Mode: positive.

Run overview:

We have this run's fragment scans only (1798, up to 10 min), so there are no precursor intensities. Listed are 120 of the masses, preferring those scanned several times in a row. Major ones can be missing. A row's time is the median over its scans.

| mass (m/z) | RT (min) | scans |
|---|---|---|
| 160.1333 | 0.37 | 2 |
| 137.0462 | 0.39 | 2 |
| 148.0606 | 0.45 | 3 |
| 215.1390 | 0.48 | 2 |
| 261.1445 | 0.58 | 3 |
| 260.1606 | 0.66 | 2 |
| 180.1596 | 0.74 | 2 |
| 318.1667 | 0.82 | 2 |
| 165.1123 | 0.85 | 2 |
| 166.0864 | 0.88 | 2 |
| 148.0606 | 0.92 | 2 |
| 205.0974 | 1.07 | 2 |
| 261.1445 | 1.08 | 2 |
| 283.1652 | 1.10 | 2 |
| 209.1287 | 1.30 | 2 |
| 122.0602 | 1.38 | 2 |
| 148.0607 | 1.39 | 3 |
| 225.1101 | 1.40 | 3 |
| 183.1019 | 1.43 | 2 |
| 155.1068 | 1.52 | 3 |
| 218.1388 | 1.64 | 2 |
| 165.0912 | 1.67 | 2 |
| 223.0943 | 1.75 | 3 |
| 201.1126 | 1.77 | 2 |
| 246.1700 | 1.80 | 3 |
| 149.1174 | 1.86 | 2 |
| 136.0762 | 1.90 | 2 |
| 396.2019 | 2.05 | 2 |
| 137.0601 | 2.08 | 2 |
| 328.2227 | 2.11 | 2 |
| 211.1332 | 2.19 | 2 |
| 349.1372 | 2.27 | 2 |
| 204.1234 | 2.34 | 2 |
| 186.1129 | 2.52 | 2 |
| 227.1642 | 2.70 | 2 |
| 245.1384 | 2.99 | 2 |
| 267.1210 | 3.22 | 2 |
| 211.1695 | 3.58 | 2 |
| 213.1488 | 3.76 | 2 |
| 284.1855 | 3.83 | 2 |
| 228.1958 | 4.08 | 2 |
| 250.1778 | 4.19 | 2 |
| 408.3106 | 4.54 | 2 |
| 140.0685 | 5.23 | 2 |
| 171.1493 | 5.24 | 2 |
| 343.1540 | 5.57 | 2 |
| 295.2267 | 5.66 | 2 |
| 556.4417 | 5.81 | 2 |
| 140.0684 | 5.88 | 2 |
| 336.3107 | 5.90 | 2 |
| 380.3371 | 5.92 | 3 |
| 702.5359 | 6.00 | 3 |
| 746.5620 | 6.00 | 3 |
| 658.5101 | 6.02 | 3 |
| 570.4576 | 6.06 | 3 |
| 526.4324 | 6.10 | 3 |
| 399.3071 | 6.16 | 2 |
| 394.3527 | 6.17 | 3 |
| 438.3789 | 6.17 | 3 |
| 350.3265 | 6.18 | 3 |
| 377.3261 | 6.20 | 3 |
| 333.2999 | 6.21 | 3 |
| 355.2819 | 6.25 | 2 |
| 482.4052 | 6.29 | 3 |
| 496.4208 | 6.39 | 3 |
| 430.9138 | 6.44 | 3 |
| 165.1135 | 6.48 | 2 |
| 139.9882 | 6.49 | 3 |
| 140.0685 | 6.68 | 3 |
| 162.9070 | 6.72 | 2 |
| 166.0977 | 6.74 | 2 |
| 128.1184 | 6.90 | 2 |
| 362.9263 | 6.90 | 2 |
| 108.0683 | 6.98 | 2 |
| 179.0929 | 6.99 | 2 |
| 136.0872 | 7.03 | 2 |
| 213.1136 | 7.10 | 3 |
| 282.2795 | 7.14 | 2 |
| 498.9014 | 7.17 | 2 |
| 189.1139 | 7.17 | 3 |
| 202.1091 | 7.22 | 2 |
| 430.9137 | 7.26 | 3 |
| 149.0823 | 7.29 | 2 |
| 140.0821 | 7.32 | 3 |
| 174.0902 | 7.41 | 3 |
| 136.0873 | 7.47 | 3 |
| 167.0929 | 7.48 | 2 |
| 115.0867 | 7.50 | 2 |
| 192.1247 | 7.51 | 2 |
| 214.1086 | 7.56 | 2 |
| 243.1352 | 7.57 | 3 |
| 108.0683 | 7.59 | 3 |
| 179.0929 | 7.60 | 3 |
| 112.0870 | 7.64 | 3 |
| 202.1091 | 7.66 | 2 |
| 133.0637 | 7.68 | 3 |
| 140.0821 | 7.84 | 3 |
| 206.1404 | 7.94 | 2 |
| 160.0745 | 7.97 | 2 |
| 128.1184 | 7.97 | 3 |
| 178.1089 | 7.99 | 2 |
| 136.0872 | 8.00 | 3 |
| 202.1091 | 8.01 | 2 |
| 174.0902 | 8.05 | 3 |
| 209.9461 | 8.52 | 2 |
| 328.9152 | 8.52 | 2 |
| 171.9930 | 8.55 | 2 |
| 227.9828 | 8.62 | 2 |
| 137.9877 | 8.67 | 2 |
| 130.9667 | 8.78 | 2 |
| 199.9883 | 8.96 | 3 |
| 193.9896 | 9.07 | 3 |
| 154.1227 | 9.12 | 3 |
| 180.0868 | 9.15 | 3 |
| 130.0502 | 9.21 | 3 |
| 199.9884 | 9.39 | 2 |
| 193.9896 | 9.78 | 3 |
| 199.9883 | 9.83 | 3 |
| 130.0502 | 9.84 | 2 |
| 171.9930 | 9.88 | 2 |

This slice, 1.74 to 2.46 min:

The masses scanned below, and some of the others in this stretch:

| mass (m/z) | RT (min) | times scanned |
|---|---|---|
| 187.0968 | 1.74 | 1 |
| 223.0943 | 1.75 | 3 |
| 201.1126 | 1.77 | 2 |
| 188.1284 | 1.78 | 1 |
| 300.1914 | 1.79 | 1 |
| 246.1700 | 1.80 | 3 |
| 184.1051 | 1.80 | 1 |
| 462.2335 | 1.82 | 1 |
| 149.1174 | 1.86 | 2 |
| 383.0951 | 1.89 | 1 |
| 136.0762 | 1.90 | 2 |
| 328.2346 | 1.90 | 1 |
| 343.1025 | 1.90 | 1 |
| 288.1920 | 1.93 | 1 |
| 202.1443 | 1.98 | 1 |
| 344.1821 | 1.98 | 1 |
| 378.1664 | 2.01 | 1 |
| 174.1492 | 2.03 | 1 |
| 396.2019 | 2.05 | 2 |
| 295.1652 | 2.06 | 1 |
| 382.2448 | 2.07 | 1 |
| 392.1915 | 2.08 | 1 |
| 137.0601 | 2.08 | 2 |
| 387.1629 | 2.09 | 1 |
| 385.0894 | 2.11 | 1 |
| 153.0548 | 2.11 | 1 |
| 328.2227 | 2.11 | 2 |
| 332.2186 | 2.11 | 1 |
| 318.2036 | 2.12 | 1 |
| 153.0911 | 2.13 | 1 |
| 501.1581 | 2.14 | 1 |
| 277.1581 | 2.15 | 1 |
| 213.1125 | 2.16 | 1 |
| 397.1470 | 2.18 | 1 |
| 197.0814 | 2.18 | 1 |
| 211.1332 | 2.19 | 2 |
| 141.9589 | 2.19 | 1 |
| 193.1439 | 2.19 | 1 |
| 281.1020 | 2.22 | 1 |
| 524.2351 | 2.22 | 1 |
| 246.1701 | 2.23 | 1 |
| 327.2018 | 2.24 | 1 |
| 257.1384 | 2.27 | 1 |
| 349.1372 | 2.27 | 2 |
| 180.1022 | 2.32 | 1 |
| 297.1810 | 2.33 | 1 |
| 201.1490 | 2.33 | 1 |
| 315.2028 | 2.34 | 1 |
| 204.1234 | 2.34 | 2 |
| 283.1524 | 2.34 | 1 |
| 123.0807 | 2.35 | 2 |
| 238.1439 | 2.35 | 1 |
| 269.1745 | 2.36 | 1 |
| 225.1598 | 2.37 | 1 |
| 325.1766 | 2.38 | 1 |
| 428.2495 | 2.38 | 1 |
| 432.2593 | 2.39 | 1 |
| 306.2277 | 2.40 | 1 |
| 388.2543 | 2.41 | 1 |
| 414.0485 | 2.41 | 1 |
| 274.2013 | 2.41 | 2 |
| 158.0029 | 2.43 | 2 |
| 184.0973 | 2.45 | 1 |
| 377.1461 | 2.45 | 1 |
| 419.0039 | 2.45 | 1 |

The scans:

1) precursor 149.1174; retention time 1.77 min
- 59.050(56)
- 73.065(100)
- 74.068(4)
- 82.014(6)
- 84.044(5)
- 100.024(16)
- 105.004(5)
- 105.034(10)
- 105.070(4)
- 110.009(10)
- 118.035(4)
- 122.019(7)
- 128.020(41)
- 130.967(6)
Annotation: Likely formula C7H16O3 ([M+H]+, ion C7H17O3+). Class: Organooxygen compounds.
Fragment ions: 59.050 C3H7O+; 73.065 C4H9O+

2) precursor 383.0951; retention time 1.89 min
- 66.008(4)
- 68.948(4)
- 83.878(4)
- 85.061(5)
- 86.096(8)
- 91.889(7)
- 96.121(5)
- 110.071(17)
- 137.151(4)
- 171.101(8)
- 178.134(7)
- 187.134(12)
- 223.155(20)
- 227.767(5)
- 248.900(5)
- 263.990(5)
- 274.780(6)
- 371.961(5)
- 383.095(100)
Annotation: Small ions: 171.101 C9H15O3+, 110.071 C5H8N3+, 86.096 C5H12N+. Possible markers: 110.071 (histidine immonium), 86.096 (leucine or isoleucine immonium).

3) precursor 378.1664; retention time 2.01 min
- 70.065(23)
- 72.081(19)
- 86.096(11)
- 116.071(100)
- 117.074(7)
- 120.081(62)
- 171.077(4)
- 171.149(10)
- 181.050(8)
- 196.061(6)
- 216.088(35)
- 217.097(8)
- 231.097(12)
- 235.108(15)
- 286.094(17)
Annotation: [M+H]+ of C18H23N3O6; probably Phe-Asp-Pro, NC(Cc1ccccc1)C(=O)NC(CC(=O)O)C(=O)N1CCCC1C(=O)O or a near isomer. Class: Carboxylic acids and derivatives.
Fragment ions: 70.065 C4H8N+; 72.081 C4H10N+; 86.096 C5H12N+; 116.071 C5H10NO2+; 120.081 C8H10N+; 171.077 C7H11N2O3+; 171.149 C9H19N2O+; 181.050 C9H9O4+; 196.061 C9H10NO4+; 217.097 C12H13N2O2+; 231.097 C9H15N2O5+; 235.108 C12H15N2O3+

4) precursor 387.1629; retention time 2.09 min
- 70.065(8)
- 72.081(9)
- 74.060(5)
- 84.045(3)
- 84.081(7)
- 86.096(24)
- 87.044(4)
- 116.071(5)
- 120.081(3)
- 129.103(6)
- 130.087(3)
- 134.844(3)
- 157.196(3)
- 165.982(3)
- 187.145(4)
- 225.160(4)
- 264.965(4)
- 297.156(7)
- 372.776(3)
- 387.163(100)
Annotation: Ranked ion formulas (unconfirmed): C14H23N6O7+ 0.10. Small ions: 130.087 C6H12NO2+, 129.103 C6H13N2O+, 120.081 C8H10N+, 116.071 C5H10NO2+, 87.044 C4H7O2+, 86.096 C5H12N+, 84.081 C5H10N+, 84.045 C4H6NO+, 74.060 C3H8NO+, 72.081 C4H10N+, 70.065 C4H8N+. Possible markers: 86.096 (leucine or isoleucine immonium), 84.081 (lysine or pipecolate immonium), 70.065 (proline immonium).

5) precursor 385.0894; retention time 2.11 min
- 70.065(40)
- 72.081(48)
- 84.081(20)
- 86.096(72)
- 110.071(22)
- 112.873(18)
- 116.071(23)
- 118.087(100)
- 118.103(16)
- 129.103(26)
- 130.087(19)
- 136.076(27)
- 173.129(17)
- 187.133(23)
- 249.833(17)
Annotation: Small ions: 173.129 C8H17N2O2+, 136.076 C8H10NO+, 130.087 C6H12NO2+, 129.103 C6H13N2O+, 118.087 C5H12NO2+, 116.071 C5H10NO2+, 110.071 C5H8N3+, 86.096 C5H12N+, 84.081 C5H10N+, 72.081 C4H10N+, 70.065 C4H8N+. Possible markers: 136.076 (tyrosine immonium), 110.071 (histidine immonium), 86.096 (leucine or isoleucine immonium).

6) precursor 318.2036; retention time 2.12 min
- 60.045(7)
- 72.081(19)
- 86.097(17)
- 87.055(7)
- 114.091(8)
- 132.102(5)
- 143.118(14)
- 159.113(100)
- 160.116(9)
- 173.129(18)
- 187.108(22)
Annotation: Likely formula C14H27N3O5 ([M+H]+, ion C14H28N3O5+). Class: Carboxylic acids and derivatives.
Fragment ions: 60.045 C2H6NO+; 72.081 C4H10N+; 86.097 C5H12N+; 87.055 C3H7N2O+; 114.091 C6H12NO+; 132.102 C6H14NO2+; 143.118 C7H15N2O+; 159.113 C7H15N2O2+; 173.129 C8H17N2O2+; 187.108 C8H15N2O3+
Possible structures for C14H27N3O5 [M+H]+ (probability): Ser-Val-Ile, CCC(C)C(NC(=O)C(NC(=O)C(N)CO)C(C)C)C(=O)O: 0.20; Ser-Val-Leu, CC(C)CC(NC(=O)C(NC(=O)C(N)CO)C(C)C)C(=O)O: 0.15; Ser-Leu-Val, CC(C)CC(NC(=O)C(N)CO)C(=O)NC(C(=O)O)C(C)C: 0.07; something else: 0.58

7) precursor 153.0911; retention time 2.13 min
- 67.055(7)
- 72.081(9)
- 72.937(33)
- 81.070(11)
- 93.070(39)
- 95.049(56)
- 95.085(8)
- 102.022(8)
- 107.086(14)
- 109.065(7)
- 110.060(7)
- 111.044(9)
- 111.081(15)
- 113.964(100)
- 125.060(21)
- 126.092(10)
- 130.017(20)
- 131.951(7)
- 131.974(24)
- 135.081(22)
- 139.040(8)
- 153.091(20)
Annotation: Likely formula C9H12O2 ([M+H]+, ion C9H13O2+).

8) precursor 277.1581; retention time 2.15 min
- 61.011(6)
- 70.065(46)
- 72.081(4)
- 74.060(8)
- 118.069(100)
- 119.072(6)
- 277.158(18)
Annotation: Level 3: related to the [M+H]+ ion of Met-Leu, CSCCC(N)C(=O)NC(CC(C)C)C(=O)O, with +CH2 (+14.0157 Da). 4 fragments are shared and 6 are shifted. That gives C12H24N2O3S ([M+H]+). Most simply one more CH2 (methylated form or homolog), position undetermined. The link is tentative.
Fragment ions: 61.011 C2H5S+; 70.065 C4H8N+; 74.060 C3H8NO+; 118.069 C5H12NS+; 277.158 C12H25N2O3S+ (precursor)

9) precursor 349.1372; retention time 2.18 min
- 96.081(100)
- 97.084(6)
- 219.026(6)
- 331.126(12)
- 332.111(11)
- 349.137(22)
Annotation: Best ion formula, uncertain: C15H22N2NaO6+. Another ion of the same compound would help confirm this.
Fragment ions: 96.081 C6H10N+; 219.026 C9H8NaO5+; 331.126 C15H20N2NaO5+; 332.111 C15H19NNaO6+; 349.137 C15H22N2NaO6+ (precursor)

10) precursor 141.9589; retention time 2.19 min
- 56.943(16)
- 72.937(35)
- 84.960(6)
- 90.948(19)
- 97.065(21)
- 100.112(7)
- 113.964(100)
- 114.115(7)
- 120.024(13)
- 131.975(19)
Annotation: Likely inorganic or metal-containing ion.

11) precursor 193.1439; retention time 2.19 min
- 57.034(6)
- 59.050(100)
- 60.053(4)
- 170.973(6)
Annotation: Likely formula C9H20O4 ([M+H]+, ion C9H21O4+). Class: Organooxygen compounds.
Fragment ions: 57.034 C3H5O+; 59.050 C3H7O+
Possible structures for C9H20O4 [M+H]+ (probability): 2-[2-(2-hydroxypropoxy)propoxy]propan-1-ol, CC(O)COC(C)COC(C)CO: 0.34; 3-[3-(3-hydroxypropoxy)propoxy]propan-1-ol, OCCCOCCCOCCCO: 0.28; 1-[2-(2-hydroxypropoxy)propoxy]propan-2-ol, CC(O)COCC(C)OCC(C)O: 0.05; something else: 0.33

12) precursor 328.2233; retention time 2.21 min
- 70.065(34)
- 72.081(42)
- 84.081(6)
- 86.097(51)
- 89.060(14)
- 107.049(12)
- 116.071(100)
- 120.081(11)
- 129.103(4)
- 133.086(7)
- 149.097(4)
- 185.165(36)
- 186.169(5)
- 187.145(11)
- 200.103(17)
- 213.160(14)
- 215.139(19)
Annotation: Likely formula C16H29N3O4 ([M+H]+, ion C16H30N3O4+). Class: Carboxylic acids and derivatives.
Fragment ions: 70.065 C4H8N+; 72.081 C4H10N+; 84.081 C5H10N+; 86.097 C5H12N+; 107.049 C7H7O+; 116.071 C5H10NO2+; 120.081 C8H10N+; 129.103 C6H13N2O+; 149.097 C10H13O+; 185.165 C10H21N2O+; 187.145 C9H19N2O2+; 200.103 C8H14N3O3+; 213.160 C11H21N2O2+; 215.139 C10H19N2O3+
Possible structures for C16H29N3O4 [M+H]+ (probability): Ile-Val-Pro, CCC(C)C(N)C(=O)NC(C(=O)N1CCCC1C(=O)O)C(C)C: 0.10; Val-Ile-Pro, CCC(C)C(NC(=O)C(N)C(C)C)C(=O)N1CCCC1C(=O)O: 0.08; Leu-Val-Pro, CC(C)CC(N)C(=O)NC(C(=O)N1CCCC1C(=O)O)C(C)C: 0.06; Val-Leu-Pro, CC(C)CC(NC(=O)C(N)C(C)C)C(=O)N1CCCC1C(=O)O: 0.04; something else: 0.72

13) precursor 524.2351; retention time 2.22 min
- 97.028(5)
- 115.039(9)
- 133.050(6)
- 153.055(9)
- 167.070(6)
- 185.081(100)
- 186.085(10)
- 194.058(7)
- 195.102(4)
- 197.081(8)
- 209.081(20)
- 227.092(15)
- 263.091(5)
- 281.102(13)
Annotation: Likely formula C22H34O13 ([M+NH4]+, ion C22H38NO13+).
Fragment ions: 97.028 C5H5O2+; 115.039 C5H7O3+; 133.050 C5H9O4+; 153.055 C8H9O3+; 167.070 C9H11O3+; 185.081 C9H13O4+; 195.102 C11H15O3+; 197.081 C10H13O4+; 209.081 C11H13O4+; 227.092 C11H15O5+; 263.091 C14H15O5+; 281.102 C14H17O6+

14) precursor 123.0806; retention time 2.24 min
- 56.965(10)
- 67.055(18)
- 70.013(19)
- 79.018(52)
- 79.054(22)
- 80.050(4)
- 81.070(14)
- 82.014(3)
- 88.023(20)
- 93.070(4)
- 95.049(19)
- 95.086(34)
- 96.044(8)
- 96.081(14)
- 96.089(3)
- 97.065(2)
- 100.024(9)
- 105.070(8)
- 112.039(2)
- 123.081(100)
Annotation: Likely formula C8H10O ([M+H]+, ion C8H11O+).
Fragment ions: 67.055 C5H7+; 79.018 C5H3O+; 79.054 C6H7+; 81.070 C6H9+; 93.070 C7H9+; 95.049 C6H7O+; 95.086 C7H11+; 97.065 C6H9O+; 105.070 C8H9+; 123.081 C8H11O+ (precursor)

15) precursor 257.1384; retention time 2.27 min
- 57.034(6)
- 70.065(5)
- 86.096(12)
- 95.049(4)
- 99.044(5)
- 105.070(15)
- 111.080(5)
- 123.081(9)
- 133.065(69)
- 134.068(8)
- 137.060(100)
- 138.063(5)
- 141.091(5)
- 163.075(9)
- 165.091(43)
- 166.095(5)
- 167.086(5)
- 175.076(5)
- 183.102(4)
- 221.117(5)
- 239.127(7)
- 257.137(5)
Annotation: Level 4: C13H21O5+.
Fragment ions: 57.034 C3H5O+; 95.049 C6H7O+; 99.044 C5H7O2+; 105.070 C8H9+; 111.080 C7H11O+; 123.081 C8H11O+; 133.065 C9H9O+; 137.060 C8H9O2+; 141.091 C8H13O2+; 163.075 C10H11O2+; 165.091 C10H13O2+; 167.086 C13H11+; 175.076 C11H11O2+; 183.102 C10H15O3+; 221.117 C13H17O3+; 257.137 C13H21O5+ (precursor)

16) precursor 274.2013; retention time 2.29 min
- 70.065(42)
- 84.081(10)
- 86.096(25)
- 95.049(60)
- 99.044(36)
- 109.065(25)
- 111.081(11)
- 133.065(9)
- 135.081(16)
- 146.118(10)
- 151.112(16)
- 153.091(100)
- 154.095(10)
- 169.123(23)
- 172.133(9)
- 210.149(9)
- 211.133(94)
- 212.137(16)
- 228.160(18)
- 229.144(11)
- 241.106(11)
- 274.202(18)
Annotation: Best ion formula, uncertain: C14H28NO4+.
Fragment ions: 70.065 C4H8N+; 84.081 C5H10N+; 86.096 C5H12N+; 95.049 C6H7O+; 99.044 C5H7O2+; 109.065 C7H9O+; 111.081 C7H11O+; 133.065 C9H9O+; 135.081 C9H11O+; 146.118 C7H16NO2+; 169.123 C10H17O2+; 172.133 C9H18NO2+; 210.149 C12H20NO2+; 211.133 C12H19O3+; 228.160 C12H22NO3+; 229.144 C12H21O4+; 274.202 C14H28NO4+ (precursor)

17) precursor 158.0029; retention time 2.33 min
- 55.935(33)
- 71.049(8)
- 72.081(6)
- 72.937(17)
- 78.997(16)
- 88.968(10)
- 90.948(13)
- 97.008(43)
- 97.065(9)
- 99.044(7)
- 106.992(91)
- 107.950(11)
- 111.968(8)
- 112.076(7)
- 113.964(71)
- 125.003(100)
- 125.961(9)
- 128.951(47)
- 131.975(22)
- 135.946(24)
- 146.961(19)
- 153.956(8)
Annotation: Likely inorganic or metal-containing ion.

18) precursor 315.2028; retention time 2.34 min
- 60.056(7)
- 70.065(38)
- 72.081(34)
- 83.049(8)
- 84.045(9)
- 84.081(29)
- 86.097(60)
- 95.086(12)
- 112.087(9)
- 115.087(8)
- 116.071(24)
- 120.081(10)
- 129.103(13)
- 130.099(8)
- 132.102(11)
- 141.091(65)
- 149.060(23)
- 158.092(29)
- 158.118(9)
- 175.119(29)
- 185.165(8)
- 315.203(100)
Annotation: Best ion formula, uncertain: C14H27N4O4+. The call may need more than this one scan.
Fragment ions: 70.065 C4H8N+; 72.081 C4H10N+; 83.049 C5H7O+; 84.045 C4H6NO+; 84.081 C5H10N+; 86.097 C5H12N+; 95.086 C7H11+; 112.087 C5H10N3+; 115.087 C5H11N2O+; 116.071 C5H10NO2+; 120.081 C8H10N+; 129.103 C6H13N2O+; 132.102 C6H14NO2+; 141.091 C8H13O2+; 149.060 C9H9O2+; 158.092 C6H12N3O2+; 158.118 C8H16NO2+; 175.119 C6H15N4O2+; 185.165 C10H21N2O+; 315.203 C14H27N4O4+ (precursor)

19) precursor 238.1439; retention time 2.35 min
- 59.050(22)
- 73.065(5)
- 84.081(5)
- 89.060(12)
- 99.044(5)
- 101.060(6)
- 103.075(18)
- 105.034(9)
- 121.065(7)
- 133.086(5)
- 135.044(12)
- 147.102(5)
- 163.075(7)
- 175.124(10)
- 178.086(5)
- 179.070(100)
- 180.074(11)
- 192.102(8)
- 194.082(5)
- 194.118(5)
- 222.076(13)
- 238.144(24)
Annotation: The ion is C13H20NO3+.
Fragment ions: 59.050 C3H7O+; 73.065 C4H9O+; 99.044 C5H7O2+; 101.060 C5H9O2+; 103.075 C5H11O2+; 105.034 C7H5O+; 121.065 C8H9O+; 135.044 C8H7O2+; 147.102 C7H15O3+; 163.075 C10H11O2+; 178.086 C10H12NO2+; 179.070 C10H11O3+; 192.102 C11H14NO2+; 194.082 C10H12NO3+; 194.118 C11H16NO2+; 238.144 C13H20NO3+ (precursor)

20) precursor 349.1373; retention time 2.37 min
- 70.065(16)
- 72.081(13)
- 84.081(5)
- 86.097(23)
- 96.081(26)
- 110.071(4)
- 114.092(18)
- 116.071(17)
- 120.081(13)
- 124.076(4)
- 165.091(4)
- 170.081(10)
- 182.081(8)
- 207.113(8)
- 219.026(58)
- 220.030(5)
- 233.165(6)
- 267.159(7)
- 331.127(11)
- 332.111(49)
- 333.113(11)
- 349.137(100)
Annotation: Best ion formula, uncertain: C15H22N2NaO6+. Another ion of the same compound would help confirm this.
Fragment ions: 70.065 C4H8N+; 72.081 C4H10N+; 84.081 C5H10N+; 86.097 C5H12N+; 96.081 C6H10N+; 114.092 C6H12NO+; 116.071 C5H10NO2+; 120.081 C8H10N+; 124.076 C7H10NO+; 165.091 C10H13O2+; 170.081 C8H12NO3+; 182.081 C9H12NO3+; 207.113 C11H15N2O2+; 219.026 C9H8NaO5+; 331.127 C15H20N2NaO5+; 332.111 C15H19NNaO6+; 349.137 C15H22N2NaO6+ (precursor)

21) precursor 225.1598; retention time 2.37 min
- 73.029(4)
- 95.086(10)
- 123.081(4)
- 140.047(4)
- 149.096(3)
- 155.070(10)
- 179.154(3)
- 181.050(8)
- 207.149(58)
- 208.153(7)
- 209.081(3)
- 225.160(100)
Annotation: Likely formula C12H20N2O2 ([M+H]+, ion C12H21N2O2+).
Fragment ions: 73.029 C3H5O2+; 95.086 C7H11+; 123.081 C8H11O+; 149.096 C10H13O+; 179.154 C11H19N2+; 207.149 C12H19N2O+; 225.160 C12H21N2O2+ (precursor)

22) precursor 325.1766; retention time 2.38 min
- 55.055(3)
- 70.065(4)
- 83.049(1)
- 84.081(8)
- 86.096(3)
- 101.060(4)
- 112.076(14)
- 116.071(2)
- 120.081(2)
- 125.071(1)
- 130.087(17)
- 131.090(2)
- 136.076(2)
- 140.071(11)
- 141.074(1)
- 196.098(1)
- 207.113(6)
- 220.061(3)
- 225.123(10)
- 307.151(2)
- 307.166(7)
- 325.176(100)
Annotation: The ion is C16H25N2O5+.
Fragment ions: 55.055 C4H7+; 70.065 C4H8N+; 83.049 C5H7O+; 84.081 C5H10N+; 86.096 C5H12N+; 101.060 C5H9O2+; 112.076 C6H10NO+; 116.071 C5H10NO2+; 120.081 C8H10N+; 125.071 C6H9N2O+; 130.087 C6H12NO2+; 136.076 C8H10NO+; 140.071 C7H10NO2+; 196.098 C10H14NO3+; 207.113 C11H15N2O2+; 225.123 C11H17N2O3+; 307.166 C16H23N2O4+; 325.176 C16H25N2O5+ (precursor)

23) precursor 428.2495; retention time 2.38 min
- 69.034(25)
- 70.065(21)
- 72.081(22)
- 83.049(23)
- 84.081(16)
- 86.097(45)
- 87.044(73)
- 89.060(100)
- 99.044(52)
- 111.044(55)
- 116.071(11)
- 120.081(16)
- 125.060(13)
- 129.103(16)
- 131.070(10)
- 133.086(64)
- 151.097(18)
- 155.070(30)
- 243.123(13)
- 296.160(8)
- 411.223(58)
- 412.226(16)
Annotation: The ion is C18H38NO10+.
Fragment ions: 69.034 C4H5O+; 83.049 C5H7O+; 87.044 C4H7O2+; 89.060 C4H9O2+; 99.044 C5H7O2+; 111.044 C6H7O2+; 125.060 C7H9O2+; 131.070 C6H11O3+; 133.086 C6H13O3+; 151.097 C6H15O4+; 155.070 C8H11O3+; 411.223 C18H35O10+

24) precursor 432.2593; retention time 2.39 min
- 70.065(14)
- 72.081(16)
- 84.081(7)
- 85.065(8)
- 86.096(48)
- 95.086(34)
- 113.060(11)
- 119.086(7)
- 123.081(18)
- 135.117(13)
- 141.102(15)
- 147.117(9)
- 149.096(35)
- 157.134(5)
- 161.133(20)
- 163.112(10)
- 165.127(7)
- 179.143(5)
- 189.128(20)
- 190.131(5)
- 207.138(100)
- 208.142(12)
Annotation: The ion is C21H38NO8+.
Fragment ions: 85.065 C5H9O+; 95.086 C7H11+; 113.060 C6H9O2+; 119.086 C9H11+; 123.081 C8H11O+; 135.117 C10H15+; 147.117 C11H15+; 149.096 C10H13O+; 161.133 C12H17+; 163.112 C11H15O+; 165.127 C11H17O+; 179.143 C12H19O+; 189.128 C13H17O+; 207.138 C13H19O2+

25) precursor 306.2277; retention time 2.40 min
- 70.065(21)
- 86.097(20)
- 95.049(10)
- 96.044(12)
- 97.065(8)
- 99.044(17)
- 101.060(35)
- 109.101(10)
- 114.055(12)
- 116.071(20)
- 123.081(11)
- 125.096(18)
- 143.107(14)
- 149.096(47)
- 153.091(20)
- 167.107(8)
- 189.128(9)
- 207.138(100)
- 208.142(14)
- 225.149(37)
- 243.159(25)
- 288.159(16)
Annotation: The ion is C15H32NO5+.
Fragment ions: 95.049 C6H7O+; 97.065 C6H9O+; 99.044 C5H7O2+; 101.060 C5H9O2+; 109.101 C8H13+; 123.081 C8H11O+; 125.096 C8H13O+; 143.107 C8H15O2+; 149.096 C10H13O+; 153.091 C9H13O2+; 167.107 C10H15O2+; 189.128 C13H17O+; 207.138 C13H19O2+; 225.149 C13H21O3+; 243.159 C13H23O4+

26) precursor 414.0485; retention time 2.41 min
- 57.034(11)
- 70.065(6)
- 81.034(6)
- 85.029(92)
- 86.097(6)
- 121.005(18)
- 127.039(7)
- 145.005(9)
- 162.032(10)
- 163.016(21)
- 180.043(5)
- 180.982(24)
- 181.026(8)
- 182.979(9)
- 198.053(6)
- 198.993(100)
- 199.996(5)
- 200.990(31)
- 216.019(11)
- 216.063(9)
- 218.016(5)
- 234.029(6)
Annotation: [M+NH4]+ of C12H19Cl3O8; probably Sucralose, OCC1OC(OC2(CCl)OC(CCl)C(O)C2O)C(O)C(O)C1Cl or a near isomer. Class: Organooxygen compounds.
Fragment ions: 57.034 C3H5O+; 81.034 C5H5O+; 85.029 C4H5O2+; 121.005 C4H6ClO2+; 127.039 C6H7O3+; 145.005 C6H6ClO2+; 162.032 C6H9ClNO2+; 163.016 C6H8ClO3+; 180.043 C6H11ClNO3+; 180.982 C6H7Cl2O2+; 181.026 C6H10ClO4+; 198.053 C6H13ClNO4+; 198.993 C6H9Cl2O3+; 216.019 C6H12Cl2NO3+; 216.063 C6H15ClNO5+; 234.029 C6H14Cl2NO4+
Possible structures for C12H19Cl3O8 [M+NH4]+ (probability): Sucralose, OCC1OC(OC2(CCl)OC(CCl)C(O)C2O)C(O)C(O)C1Cl: 0.46; OCC1OC(CCl)(OC2OC(CCl)C(Cl)C(O)C2O)C(O)C1O: 0.08; OC1C(CCl)OC(OC2(CCl)OC(CCl)C(O)C2O)C(O)C1O: 0.06; OCC1(OC2OC(CCl)C(Cl)C(O)C2O)OC(CCl)C(O)C1O: 0.05; something else: 0.35

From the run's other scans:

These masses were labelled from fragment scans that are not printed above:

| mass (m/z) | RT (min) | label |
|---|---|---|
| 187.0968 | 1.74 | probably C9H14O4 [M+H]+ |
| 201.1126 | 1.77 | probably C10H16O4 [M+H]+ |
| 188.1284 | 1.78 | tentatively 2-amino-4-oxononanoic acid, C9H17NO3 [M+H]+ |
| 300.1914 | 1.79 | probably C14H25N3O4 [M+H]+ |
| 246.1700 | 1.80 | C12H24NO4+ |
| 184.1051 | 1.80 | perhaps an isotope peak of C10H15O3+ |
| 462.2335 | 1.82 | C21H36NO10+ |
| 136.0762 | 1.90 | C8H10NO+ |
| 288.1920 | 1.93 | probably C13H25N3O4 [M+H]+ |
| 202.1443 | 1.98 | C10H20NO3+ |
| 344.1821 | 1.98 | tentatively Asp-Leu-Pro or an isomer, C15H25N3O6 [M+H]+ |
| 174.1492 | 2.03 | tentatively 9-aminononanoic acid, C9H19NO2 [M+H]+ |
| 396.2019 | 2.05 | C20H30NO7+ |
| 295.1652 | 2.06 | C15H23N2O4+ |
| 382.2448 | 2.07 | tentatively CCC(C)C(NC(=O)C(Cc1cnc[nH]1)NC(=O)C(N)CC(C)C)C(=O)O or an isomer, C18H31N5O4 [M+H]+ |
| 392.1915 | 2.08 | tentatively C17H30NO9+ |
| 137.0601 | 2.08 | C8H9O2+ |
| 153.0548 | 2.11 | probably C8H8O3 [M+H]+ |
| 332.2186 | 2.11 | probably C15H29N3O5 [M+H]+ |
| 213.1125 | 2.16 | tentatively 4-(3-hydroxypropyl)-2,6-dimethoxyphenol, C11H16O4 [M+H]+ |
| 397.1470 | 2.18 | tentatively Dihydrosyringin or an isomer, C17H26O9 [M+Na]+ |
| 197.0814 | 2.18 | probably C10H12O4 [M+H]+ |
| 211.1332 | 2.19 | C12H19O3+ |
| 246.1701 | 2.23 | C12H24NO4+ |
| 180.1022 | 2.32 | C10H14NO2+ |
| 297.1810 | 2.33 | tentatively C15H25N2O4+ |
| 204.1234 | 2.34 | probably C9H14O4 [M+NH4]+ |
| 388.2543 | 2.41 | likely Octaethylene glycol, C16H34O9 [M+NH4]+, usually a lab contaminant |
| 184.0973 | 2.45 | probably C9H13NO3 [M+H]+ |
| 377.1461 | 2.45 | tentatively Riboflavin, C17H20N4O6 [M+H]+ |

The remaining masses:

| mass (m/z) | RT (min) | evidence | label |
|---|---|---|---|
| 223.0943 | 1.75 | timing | probably [M+Na]+ of the molecule that gives 201.1126 (C10H16O4) |
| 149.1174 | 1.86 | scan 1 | probably C7H16O3 [M+H]+ |
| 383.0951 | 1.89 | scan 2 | unknown |
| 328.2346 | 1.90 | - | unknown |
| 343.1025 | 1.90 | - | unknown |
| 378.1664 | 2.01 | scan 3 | likely Phe-Asp-Pro or an isomer, C18H23N3O6 [M+H]+ |
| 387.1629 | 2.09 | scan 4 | unknown |
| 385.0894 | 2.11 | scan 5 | unknown |
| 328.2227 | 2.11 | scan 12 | probably C16H29N3O4 [M+H]+ |
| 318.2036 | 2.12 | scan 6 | probably C14H27N3O5 [M+H]+ |
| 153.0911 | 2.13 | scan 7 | probably C9H12O2 [M+H]+ |
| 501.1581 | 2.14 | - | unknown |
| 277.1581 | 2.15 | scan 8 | probably C12H24N2O3S [M+H]+ |
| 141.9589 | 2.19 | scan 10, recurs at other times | probably an inorganic or metal-containing ion (perhaps background, or a peak's tail) |
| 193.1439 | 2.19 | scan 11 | probably C9H20O4 [M+H]+ |
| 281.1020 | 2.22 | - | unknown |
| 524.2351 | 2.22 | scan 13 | probably C22H34O13 [M+NH4]+ |
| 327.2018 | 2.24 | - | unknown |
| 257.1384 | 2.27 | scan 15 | C13H21O5+ |
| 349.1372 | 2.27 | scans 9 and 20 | tentatively C15H22N2NaO6+ |
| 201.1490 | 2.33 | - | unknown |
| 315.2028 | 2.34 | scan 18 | tentatively C14H27N4O4+ |
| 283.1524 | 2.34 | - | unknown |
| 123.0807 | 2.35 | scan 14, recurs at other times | probably C8H10O [M+H]+ (perhaps background, or a peak's tail) |
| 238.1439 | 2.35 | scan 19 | C13H20NO3+ |
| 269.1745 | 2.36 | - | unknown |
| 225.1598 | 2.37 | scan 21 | probably C12H20N2O2 [M+H]+ |
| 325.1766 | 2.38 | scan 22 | C16H25N2O5+ |
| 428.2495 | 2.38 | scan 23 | C18H38NO10+ |
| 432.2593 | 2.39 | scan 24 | C21H38NO8+ |
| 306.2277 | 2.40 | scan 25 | C15H32NO5+ |
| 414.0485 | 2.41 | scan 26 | likely Sucralose or an isomer, C12H19Cl3O8 [M+NH4]+ |
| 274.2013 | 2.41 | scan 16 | tentatively C14H28NO4+ |
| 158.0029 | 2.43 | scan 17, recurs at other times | probably an inorganic or metal-containing ion (perhaps background, or a peak's tail) |
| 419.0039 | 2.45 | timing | probably [M+Na]+ of the molecule that gives 414.0485 (likely Sucralose or an isomer) |

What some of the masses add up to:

- At 1.77 min, 2 masses probably come from one molecule, C10H16O4: 201.1126 [M+H]+ and 223.0943 [M+Na]+.
- At 2.41 min, 2 masses probably come from one molecule, likely Sucralose or an isomer (C12H19Cl3O8): 414.0485 [M+NH4]+ and 419.0039 [M+Na]+.